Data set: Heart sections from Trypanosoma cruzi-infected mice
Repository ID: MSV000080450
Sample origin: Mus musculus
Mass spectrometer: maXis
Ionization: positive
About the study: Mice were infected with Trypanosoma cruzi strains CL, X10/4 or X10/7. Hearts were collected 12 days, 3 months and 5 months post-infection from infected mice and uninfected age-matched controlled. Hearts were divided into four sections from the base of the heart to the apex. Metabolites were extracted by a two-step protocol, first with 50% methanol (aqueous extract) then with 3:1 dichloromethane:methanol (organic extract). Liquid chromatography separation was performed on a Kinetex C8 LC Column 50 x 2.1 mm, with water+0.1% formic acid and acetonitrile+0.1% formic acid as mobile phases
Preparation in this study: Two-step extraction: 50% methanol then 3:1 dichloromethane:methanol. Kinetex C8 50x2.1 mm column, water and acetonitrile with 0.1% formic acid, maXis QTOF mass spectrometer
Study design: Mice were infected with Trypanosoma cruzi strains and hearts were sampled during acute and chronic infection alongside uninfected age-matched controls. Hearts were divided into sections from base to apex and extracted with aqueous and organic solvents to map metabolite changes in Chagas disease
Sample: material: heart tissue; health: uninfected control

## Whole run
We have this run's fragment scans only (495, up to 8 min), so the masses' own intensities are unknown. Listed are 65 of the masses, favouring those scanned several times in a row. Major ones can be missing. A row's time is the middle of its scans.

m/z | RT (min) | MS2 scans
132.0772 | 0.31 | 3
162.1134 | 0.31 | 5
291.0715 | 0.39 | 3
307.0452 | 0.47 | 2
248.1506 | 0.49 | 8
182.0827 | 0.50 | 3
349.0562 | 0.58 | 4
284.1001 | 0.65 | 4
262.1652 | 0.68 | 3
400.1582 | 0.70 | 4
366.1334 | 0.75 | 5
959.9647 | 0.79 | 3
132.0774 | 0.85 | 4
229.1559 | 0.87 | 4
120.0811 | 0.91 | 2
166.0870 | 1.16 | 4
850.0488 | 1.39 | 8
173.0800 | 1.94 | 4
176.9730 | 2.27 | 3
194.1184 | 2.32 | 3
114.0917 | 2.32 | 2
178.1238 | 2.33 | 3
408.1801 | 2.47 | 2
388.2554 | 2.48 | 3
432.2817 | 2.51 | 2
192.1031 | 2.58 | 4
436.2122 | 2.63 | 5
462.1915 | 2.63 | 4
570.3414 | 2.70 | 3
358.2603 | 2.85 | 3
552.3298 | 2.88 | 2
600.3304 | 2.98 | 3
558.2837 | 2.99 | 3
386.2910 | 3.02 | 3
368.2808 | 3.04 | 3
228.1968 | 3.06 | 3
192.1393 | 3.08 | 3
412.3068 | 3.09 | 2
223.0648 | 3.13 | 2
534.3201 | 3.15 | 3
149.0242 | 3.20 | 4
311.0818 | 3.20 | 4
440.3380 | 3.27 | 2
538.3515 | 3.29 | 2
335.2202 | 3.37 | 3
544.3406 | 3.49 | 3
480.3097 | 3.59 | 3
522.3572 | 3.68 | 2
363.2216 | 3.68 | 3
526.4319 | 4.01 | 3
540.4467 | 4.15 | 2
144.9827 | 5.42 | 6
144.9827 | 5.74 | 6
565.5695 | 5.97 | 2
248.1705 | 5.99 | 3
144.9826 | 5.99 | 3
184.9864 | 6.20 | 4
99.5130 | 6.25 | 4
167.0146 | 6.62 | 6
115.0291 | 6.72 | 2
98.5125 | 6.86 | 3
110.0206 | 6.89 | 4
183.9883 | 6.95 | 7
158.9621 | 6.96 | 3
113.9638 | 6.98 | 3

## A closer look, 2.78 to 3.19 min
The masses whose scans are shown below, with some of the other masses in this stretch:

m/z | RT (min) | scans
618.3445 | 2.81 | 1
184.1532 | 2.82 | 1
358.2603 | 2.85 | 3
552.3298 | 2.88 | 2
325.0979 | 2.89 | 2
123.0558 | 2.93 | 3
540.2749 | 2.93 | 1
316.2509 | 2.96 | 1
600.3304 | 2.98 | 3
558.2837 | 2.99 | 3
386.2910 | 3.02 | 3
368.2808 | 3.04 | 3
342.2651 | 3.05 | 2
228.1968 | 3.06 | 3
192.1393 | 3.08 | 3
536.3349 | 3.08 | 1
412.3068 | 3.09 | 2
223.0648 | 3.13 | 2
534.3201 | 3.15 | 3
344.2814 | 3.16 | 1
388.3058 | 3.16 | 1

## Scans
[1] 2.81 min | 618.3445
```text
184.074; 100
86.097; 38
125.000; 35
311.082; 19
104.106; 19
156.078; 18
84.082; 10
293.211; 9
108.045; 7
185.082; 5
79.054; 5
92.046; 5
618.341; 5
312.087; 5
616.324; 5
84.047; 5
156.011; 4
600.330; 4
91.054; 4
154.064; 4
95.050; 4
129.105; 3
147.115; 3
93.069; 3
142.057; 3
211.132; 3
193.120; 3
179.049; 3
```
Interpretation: Assigned ions: 184.074 C5H15NO4P+, 86.097 C5H12N+. Tentatively the lipid PC 22:4;O2 (C30H52NO10P, [M+H]+).

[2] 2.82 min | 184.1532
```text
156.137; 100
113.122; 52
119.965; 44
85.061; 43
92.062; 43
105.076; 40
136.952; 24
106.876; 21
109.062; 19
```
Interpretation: Reads as inorganic or metal-containing ion. A better scan would help confirm this.

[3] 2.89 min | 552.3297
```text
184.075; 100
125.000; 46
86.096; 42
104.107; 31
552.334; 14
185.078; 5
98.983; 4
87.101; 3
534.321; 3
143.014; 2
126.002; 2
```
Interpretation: Tentatively the lipid PC 18:1;O (C26H50NO9P, [M+H]+).

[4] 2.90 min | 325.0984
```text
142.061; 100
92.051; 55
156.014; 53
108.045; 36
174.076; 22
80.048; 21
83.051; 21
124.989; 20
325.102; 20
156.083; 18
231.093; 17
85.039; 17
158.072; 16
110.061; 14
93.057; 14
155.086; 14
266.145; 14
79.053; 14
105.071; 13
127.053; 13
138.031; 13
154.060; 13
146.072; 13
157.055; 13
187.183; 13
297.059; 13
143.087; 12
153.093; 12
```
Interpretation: Likely formula C13H16N4O4S ([M+H]+, ion C13H17N4O4S+). Class: Benzene and substituted derivatives. A better scan would help confirm this.

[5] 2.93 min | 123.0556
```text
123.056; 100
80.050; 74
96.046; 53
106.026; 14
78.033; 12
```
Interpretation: Neutral losses: HCN to 96.046, HNCO to 80.050, CH3NO to 78.033. Fragments: 96.046 C5H6NO+, 80.050 C5H6N+. Likely Nicotinamide, NC(=O)c1cccnc1 (C6H6N2O, [M+H]+). Class: Pyridines and derivatives.
Ranked candidates for C6H6N2O [M+H]+:
  Nicotinamide, NC(=O)c1cccnc1: 89%
  none of these: 11%

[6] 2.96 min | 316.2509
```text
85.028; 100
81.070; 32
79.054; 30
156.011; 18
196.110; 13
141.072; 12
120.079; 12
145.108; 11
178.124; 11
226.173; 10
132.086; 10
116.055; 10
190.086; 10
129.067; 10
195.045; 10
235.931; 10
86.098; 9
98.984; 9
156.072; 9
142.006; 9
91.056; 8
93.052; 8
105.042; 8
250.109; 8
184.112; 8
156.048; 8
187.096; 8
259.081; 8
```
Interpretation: Best ion formula, uncertain: C17H34NO4+. A better scan would help confirm this.

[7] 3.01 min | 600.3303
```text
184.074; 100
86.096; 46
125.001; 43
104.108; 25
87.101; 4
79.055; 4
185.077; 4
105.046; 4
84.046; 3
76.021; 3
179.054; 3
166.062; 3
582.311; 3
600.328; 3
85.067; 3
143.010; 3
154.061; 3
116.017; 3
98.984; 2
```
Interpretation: Fragment formulas: 184.074 C5H15NO4P+, 125.001 C2H6O4P+, 86.096 C5H12N+. Likely formula C30H50NO9P ([M+H]+, ion C30H51NO9P+).

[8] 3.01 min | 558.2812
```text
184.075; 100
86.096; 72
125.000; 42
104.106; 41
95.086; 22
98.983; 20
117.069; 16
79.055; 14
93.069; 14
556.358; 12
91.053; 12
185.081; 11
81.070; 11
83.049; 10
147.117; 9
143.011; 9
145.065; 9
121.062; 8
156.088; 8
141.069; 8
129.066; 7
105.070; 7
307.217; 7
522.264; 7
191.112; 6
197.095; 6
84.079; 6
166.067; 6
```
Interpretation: Small ions: 104.106 C5H14NO+, 95.086 C7H11+, 86.096 C5H12N+, 84.079 C5H10N+, 79.055 C6H7+. Formula: undetermined. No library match.

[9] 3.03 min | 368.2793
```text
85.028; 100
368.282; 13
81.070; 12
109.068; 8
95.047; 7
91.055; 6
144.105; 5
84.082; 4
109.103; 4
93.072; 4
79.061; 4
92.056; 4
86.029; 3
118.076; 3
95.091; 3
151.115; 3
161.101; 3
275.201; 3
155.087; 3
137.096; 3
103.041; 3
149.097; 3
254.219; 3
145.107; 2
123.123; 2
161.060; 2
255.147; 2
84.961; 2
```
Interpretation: Ion formula C21H38NO4+; adduct and structure open. Class: Fatty Acyls. A better scan would help confirm this.

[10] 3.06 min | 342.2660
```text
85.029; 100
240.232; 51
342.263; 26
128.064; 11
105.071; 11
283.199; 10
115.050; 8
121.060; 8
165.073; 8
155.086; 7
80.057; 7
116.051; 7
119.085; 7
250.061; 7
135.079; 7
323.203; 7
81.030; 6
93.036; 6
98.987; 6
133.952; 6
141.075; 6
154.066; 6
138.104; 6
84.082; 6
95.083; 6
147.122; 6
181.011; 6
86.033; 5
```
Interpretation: Ion formula C19H36NO4+; adduct and structure open. A better scan would help confirm this.

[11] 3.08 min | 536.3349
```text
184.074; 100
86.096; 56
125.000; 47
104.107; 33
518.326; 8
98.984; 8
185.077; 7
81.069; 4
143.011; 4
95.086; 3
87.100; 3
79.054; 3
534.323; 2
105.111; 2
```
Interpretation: Peaks explained: 125.000 C2H6O4P+, 104.107 C5H14NO+, 86.096 C5H12N+. Likely formula C26H50NO8P ([M+H]+, ion C26H51NO8P+). Class: Glycerophospholipids.

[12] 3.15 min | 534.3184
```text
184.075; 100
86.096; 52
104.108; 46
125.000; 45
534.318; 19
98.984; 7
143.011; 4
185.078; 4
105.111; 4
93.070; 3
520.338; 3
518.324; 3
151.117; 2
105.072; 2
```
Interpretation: Assigned product ions: 125.000 C2H6O4P+, 104.108 C5H14NO+, 98.984 H4O4P+, 86.096 C5H12N+. Probably PC 18:2, C26H48NO8P, as [M+H]+.

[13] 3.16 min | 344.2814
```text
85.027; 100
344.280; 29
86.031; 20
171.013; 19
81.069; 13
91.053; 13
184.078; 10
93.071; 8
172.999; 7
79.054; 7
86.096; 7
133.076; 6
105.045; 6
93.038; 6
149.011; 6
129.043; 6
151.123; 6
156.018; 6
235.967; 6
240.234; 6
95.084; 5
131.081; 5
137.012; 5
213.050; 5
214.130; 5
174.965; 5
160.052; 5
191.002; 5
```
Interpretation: Peaks explained: 93.071 C7H9+, 91.053 C7H7+, 85.027 C4H5O2+, 81.069 C6H9+. Best ion formula, uncertain: C19H38NO4+. Class: Fatty Acyls.

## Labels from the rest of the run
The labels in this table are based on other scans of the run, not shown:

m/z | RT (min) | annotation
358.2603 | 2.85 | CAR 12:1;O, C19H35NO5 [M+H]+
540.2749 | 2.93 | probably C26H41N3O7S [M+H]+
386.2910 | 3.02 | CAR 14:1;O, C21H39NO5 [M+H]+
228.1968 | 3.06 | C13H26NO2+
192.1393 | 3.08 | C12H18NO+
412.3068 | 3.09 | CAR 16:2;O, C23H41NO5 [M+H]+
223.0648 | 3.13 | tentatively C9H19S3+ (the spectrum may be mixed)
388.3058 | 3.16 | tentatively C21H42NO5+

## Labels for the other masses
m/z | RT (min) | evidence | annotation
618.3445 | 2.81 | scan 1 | tentatively PC 22:4;O2, C30H52NO10P [M+H]+
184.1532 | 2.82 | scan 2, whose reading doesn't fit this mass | unlabelled
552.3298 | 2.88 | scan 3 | tentatively PC 18:1;O, C26H50NO9P [M+H]+
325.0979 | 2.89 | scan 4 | probably C13H16N4O4S [M+H]+
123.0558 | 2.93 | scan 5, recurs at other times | likely Nicotinamide, C6H6N2O [M+H]+ (perhaps background, or a peak's tail)
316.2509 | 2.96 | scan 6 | tentatively C17H34NO4+
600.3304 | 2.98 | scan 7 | probably C30H50NO9P [M+H]+
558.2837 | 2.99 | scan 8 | unlabelled
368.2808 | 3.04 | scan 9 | probably C21H38NO4+
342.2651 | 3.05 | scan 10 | probably C19H36NO4+
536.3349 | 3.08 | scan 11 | probably C26H50NO8P [M+H]+
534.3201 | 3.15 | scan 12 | likely PC 18:2, C26H48NO8P [M+H]+
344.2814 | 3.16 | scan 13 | tentatively C19H38NO4+